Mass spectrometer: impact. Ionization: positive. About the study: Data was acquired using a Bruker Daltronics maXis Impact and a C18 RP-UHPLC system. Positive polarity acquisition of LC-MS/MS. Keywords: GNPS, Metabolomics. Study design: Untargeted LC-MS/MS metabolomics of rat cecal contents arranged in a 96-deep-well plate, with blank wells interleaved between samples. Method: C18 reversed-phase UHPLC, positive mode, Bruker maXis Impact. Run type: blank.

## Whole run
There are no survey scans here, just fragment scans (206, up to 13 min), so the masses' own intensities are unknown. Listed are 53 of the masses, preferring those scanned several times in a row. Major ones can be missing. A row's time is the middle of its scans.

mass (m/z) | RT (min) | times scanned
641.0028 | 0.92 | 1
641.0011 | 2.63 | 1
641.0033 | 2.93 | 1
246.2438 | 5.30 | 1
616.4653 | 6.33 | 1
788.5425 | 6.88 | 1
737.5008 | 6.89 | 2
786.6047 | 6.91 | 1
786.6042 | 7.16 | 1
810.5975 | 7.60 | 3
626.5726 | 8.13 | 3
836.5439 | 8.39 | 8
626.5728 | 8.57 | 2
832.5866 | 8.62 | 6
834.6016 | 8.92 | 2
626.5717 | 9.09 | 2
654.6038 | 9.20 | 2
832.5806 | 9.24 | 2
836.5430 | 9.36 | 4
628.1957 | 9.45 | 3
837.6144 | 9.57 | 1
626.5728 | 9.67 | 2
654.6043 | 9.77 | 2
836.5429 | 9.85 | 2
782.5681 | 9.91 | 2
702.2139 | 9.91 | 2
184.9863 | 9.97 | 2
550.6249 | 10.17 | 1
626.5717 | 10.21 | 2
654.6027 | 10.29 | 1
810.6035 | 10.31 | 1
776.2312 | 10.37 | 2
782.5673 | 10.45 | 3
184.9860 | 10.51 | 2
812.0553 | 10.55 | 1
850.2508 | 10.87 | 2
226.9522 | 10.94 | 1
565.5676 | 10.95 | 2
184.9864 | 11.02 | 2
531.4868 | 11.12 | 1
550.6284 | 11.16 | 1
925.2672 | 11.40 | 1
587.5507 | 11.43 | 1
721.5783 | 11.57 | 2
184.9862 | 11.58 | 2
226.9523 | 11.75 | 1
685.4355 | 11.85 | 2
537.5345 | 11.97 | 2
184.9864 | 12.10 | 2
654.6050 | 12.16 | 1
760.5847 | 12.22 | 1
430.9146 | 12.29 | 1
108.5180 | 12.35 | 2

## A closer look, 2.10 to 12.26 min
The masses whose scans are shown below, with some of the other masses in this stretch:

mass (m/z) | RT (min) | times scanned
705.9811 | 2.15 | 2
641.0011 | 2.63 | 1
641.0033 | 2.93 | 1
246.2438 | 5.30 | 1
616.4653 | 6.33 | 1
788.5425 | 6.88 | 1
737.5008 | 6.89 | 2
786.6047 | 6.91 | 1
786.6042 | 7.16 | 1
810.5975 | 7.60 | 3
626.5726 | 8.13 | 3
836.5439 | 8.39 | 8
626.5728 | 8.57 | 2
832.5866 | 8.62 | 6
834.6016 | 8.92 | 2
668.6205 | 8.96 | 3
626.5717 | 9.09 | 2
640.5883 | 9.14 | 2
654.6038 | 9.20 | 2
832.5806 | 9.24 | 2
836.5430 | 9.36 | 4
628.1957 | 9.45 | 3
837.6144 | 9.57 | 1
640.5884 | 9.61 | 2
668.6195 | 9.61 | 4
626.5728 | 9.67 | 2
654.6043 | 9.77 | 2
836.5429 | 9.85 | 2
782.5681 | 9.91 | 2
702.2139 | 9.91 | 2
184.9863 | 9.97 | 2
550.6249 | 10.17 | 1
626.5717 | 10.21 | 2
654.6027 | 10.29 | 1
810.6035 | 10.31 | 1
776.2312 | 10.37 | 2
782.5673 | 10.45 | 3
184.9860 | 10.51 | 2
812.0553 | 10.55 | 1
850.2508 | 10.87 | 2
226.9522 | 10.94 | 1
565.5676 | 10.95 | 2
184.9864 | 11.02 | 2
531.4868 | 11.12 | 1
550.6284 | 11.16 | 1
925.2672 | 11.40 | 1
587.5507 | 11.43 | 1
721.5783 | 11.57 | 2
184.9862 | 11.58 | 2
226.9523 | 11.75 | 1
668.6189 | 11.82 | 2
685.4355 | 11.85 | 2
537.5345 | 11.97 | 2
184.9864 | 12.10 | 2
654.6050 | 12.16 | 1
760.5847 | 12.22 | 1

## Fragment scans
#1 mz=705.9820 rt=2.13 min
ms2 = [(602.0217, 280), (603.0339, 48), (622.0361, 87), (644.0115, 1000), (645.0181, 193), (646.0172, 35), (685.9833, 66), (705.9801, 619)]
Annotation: No confident match or formula.

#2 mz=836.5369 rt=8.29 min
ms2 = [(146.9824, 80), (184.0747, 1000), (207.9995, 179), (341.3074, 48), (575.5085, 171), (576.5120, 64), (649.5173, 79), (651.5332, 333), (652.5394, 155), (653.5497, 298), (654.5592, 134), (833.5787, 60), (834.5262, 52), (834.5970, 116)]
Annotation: Likely formula C46H78NO10P ([M+H]+, ion C46H79NO10P+). A better scan would help confirm this.
Peaks:
  207.9995 C5H7NO6P+
  575.5085 C37H67O4+
  653.5497 C43H73O4+

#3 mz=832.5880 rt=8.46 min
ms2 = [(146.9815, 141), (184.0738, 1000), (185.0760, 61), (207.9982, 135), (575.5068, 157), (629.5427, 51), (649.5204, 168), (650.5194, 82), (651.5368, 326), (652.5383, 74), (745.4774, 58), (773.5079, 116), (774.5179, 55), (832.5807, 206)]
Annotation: Probably PC 40:7, C48H82NO8P, as [M+H]+.
Peaks:
  184.0738 C5H15NO4P+
  575.5068 C37H67O4+
  745.4774 C43H70O8P+
  773.5079 C45H74O8P+
  832.5807 C48H83NO8P+ (precursor)

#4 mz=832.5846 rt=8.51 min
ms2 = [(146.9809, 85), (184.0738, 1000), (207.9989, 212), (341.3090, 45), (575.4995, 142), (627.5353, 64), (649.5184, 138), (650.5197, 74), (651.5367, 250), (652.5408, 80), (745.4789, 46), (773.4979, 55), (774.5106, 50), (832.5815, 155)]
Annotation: Probably PC 40:7, C48H82NO8P, as [M+H]+.
Peaks:
  184.0738 C5H15NO4P+
  207.9989 C5H7NO6P+
  627.5353 C41H71O4+
  745.4789 C43H70O8P+
  774.5106 C44H73NO8P+
  832.5815 C48H83NO8P+ (precursor)

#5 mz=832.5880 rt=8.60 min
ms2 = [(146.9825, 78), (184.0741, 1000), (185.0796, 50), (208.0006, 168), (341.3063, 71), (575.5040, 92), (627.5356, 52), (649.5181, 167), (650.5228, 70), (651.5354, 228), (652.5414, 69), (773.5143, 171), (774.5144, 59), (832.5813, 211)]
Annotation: Tentatively the lipid PC 40:7 (C48H82NO8P, [M+H]+).
Peaks:
  208.0006 C5H7NO6P+
  341.3063 C21H41O3+
  575.5040 C37H67O4+
  627.5356 C41H71O4+
  773.5143 C45H74O8P+
  832.5813 C48H83NO8P+ (precursor)

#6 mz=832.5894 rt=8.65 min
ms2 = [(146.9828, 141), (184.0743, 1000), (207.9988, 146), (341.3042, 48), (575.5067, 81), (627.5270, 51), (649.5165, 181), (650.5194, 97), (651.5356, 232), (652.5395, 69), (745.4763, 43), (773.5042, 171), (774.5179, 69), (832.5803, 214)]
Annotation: Ion formula probably C46H84NNaO8P+.
Peaks:
  341.3042 C21H41O3+
  575.5067 C37H67O4+
  745.4763 C41H71NaO8P+
  773.5042 C43H75NaO8P+
  832.5803 C46H84NNaO8P+ (precursor)

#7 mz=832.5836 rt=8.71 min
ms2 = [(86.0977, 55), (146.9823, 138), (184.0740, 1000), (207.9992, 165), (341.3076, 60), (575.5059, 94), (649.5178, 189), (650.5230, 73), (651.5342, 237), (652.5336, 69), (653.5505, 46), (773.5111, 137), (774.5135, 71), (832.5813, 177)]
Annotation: Tentatively the lipid PC 40:7 (C48H82NO8P, [M+H]+).
Peaks:
  86.0977 C5H12N+
  207.9992 C5H7NO6P+
  575.5059 C37H67O4+
  773.5111 C45H74O8P+
  774.5135 C44H73NO8P+
  832.5813 C48H83NO8P+ (precursor)

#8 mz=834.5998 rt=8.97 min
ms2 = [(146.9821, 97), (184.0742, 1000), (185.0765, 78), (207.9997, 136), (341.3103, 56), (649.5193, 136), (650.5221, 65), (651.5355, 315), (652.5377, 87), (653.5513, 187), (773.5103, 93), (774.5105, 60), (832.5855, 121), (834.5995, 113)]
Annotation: Lipid PC 40:6 (C48H84NO8P, [M+H]+); chains and positions are not fixed.
Peaks:
  207.9997 C5H7NO6P+
  834.5995 C48H85NO8P+ (precursor)

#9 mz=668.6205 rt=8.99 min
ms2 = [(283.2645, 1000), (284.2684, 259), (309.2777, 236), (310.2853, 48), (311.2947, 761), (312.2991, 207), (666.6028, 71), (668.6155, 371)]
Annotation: Ion formula probably C41H82NO5+.
Peaks:
  283.2645 C18H35O2+
  309.2777 C20H37O2+
  311.2947 C20H39O2+
  668.6155 C41H82NO5+ (precursor)

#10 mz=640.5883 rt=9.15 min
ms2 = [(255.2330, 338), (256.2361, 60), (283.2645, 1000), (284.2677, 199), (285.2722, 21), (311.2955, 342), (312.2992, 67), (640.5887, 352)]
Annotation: Ion formula probably C39H78NO5+.
Peaks:
  255.2330 C16H31O2+
  283.2645 C18H35O2+
  311.2955 C20H39O2+
  640.5887 C39H78NO5+ (precursor)

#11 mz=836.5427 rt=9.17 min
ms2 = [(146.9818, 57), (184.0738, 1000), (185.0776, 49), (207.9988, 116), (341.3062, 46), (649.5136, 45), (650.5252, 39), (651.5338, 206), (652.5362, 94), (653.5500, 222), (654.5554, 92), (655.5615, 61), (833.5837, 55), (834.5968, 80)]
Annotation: Likely formula C46H78NO10P ([M+H]+, ion C46H79NO10P+). Class: Glycerophospholipids.
Peaks:
  184.0738 C5H15NO4P+
  207.9988 C5H7NO6P+
  341.3062 C21H41O3+
  653.5500 C43H73O4+

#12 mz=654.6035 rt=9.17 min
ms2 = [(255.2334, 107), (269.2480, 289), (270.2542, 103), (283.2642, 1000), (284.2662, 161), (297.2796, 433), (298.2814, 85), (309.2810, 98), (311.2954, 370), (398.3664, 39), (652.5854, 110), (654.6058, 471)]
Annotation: Ion formula probably C40H80NO5+.
Peaks:
  255.2334 C16H31O2+
  269.2480 C17H33O2+
  283.2642 C18H35O2+
  297.2796 C19H37O2+
  309.2810 C20H37O2+
  311.2954 C20H39O2+
  654.6058 C40H80NO5+ (precursor)

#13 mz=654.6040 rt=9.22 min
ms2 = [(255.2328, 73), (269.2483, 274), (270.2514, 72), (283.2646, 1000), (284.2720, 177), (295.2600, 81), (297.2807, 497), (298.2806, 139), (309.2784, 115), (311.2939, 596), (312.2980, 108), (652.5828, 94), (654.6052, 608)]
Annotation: Ion formula probably C40H80NO5+.
Peaks:
  255.2328 C16H31O2+
  269.2483 C17H33O2+
  283.2646 C18H35O2+
  297.2807 C19H37O2+
  309.2784 C20H37O2+
  311.2939 C20H39O2+
  654.6052 C40H80NO5+ (precursor)

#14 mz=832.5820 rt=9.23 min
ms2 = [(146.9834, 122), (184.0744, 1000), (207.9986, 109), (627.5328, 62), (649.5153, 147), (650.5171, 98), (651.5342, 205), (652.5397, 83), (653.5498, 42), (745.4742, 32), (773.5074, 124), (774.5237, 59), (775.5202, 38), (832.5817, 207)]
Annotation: Ion formula probably C46H84NNaO8P+. Class: Glycerophospholipids.
Peaks:
  146.9834 C4H4O4P+
  773.5074 C43H75NaO8P+
  832.5817 C46H84NNaO8P+ (precursor)

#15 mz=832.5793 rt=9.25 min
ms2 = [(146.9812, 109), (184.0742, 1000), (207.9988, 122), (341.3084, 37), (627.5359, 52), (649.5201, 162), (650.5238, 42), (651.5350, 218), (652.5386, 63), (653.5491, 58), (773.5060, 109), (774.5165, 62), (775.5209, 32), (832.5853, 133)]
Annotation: Tentatively the lipid PC 40:7 (C48H82NO8P, [M+H]+).
Peaks:
  207.9988 C5H7NO6P+
  627.5359 C41H71O4+
  773.5060 C45H74O8P+
  832.5853 C48H83NO8P+ (precursor)

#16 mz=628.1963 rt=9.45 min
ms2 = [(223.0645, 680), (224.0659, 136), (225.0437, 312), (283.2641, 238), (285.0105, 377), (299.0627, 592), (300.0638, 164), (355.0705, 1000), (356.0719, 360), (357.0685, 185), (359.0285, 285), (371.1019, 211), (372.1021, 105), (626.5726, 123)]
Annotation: Reads as siloxane background ion.

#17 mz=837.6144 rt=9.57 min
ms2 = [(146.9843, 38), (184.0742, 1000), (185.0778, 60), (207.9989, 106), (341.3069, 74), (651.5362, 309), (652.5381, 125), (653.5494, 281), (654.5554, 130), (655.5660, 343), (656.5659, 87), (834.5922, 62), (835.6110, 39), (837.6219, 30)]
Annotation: Ion formula probably C47H86N2O8P+.
Peaks:
  207.9989 C5H7NO6P+

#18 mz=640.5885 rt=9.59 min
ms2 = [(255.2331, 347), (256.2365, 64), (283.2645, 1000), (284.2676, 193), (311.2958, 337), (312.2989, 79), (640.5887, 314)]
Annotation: Ion formula probably C39H78NO5+.
Peaks:
  255.2331 C16H31O2+
  283.2645 C18H35O2+
  311.2958 C20H39O2+
  640.5887 C39H78NO5+ (precursor)

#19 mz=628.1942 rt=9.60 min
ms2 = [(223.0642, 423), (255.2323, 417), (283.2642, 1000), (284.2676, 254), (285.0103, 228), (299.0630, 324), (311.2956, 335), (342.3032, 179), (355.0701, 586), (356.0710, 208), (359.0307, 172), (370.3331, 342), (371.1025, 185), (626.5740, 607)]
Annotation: Reads as siloxane background ion. A better scan would help confirm this.

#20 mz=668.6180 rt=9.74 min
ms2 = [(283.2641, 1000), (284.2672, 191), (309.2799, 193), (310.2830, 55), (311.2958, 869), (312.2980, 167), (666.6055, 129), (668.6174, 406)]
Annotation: Ion formula probably C41H82NO5+.
Peaks:
  283.2641 C18H35O2+
  309.2799 C20H37O2+
  311.2958 C20H39O2+
  668.6174 C41H82NO5+ (precursor)

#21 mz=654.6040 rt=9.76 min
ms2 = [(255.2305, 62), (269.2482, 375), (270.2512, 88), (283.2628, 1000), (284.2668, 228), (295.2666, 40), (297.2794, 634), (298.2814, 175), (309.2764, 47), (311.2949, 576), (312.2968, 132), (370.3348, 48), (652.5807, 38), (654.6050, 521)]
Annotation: Ion formula probably C40H80NO5+.
Peaks:
  255.2305 C16H31O2+
  269.2482 C17H33O2+
  283.2628 C18H35O2+
  297.2794 C19H37O2+
  309.2764 C20H37O2+
  311.2949 C20H39O2+
  370.3348 C22H44NO3+
  654.6050 C40H80NO5+ (precursor)

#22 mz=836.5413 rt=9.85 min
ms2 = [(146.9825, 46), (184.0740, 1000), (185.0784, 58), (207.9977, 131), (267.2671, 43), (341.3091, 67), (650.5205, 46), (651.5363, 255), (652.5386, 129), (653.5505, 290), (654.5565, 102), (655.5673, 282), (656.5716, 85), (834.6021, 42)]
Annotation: Likely formula C46H78NO10P ([M+H]+, ion C46H79NO10P+).
Peaks:
  267.2671 C18H35O+
  653.5505 C43H73O4+
  655.5673 C43H75O4+

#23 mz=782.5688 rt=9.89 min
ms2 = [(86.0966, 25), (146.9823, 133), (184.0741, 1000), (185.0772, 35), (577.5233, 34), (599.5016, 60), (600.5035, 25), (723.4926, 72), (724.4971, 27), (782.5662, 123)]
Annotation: Ion formula C42H82NNaO8P+; adduct and structure open.
Peaks:
  146.9823 C2H5NaO4P+
  723.4926 C39H73NaO8P+
  782.5662 C42H82NNaO8P+ (precursor)

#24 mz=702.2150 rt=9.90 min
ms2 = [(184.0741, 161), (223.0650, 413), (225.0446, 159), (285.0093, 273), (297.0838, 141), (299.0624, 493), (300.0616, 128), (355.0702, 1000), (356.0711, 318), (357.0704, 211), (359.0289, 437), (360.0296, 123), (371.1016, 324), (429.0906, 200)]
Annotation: Reads as siloxane background ion.

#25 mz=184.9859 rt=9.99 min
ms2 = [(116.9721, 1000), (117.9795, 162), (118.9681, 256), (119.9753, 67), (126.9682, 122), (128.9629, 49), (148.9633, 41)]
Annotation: Reads as inorganic or metal-containing ion.

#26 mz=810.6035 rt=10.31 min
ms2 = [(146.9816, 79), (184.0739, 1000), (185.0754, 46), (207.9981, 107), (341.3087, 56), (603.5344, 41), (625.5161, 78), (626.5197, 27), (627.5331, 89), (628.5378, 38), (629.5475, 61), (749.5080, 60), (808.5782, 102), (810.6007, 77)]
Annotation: Likely formula C46H84NO8P ([M+H]+, ion C46H85NO8P+). Class: Glycerophospholipids.
Peaks:
  603.5344 C39H71O4+
  627.5331 C41H71O4+
  810.6007 C46H85NO8P+ (precursor)

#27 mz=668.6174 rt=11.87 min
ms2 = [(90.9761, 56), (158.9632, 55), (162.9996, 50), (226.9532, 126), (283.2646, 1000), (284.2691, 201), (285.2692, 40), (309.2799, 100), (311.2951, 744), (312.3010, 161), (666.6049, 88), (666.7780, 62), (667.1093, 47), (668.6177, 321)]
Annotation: Ion formula probably C41H82NO5+.
Peaks:
  283.2646 C18H35O2+
  309.2799 C20H37O2+
  311.2951 C20H39O2+
  668.6177 C41H82NO5+ (precursor)

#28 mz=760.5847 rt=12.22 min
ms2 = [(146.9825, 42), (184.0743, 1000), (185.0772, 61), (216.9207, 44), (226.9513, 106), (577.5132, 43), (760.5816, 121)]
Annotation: Likely formula C42H82NO8P ([M+H]+, ion C42H83NO8P+). Class: Glycerophospholipids.

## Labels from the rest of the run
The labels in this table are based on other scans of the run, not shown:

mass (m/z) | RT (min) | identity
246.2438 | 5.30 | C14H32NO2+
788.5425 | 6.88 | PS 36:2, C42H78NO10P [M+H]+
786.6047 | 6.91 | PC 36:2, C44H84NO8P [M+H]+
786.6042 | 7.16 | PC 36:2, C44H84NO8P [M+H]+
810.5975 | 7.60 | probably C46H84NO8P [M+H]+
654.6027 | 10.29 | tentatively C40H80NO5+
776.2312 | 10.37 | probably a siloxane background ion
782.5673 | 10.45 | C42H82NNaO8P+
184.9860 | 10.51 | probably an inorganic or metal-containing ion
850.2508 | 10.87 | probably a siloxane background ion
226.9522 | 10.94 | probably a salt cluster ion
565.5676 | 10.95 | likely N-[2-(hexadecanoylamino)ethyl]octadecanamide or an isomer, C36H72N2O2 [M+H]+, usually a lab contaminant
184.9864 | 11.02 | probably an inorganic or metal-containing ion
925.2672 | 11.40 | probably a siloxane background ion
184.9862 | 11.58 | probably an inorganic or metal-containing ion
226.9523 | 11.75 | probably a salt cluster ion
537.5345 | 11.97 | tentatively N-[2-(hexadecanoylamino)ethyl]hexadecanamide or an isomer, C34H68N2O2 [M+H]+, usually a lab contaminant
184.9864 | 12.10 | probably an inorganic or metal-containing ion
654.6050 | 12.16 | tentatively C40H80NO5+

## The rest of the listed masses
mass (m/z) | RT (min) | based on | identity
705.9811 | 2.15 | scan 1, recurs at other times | not assigned (perhaps background, or a peak's tail)
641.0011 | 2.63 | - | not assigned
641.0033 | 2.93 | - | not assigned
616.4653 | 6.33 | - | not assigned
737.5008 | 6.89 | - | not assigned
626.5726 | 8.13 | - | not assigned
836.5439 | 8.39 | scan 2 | probably C46H78NO10P [M+H]+
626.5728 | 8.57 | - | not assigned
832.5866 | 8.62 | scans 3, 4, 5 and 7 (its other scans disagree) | likely PC 40:7, C48H82NO8P [M+H]+
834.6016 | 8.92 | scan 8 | PC 40:6, C48H84NO8P [M+H]+
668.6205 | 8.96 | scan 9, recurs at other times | tentatively C41H82NO5+ (perhaps background, or a peak's tail)
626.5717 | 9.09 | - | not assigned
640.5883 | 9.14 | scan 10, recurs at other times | tentatively C39H78NO5+ (perhaps background, or a peak's tail)
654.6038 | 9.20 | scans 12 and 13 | tentatively C40H80NO5+
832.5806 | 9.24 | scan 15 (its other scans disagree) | tentatively PC 40:7, C48H82NO8P [M+H]+
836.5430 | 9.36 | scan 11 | probably C46H78NO10P [M+H]+
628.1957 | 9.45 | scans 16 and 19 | probably a siloxane background ion
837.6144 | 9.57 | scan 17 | tentatively C47H86N2O8P+
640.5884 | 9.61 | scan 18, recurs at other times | tentatively C39H78NO5+ (perhaps background, or a peak's tail)
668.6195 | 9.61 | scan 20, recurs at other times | tentatively C41H82NO5+ (perhaps background, or a peak's tail)
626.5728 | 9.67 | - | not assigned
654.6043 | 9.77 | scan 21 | tentatively C40H80NO5+
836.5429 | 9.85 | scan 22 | probably C46H78NO10P [M+H]+
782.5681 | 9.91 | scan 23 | C42H82NNaO8P+
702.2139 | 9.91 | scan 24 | probably a siloxane background ion
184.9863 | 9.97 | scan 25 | probably an inorganic or metal-containing ion
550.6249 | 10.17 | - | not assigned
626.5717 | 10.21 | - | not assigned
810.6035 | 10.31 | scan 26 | probably C46H84NO8P [M+H]+
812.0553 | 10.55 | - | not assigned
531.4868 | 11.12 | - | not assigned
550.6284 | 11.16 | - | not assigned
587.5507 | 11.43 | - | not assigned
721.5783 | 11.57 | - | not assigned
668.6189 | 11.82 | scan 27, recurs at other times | tentatively C41H82NO5+ (perhaps background, or a peak's tail)
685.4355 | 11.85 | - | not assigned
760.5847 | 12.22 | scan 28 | probably C42H82NO8P [M+H]+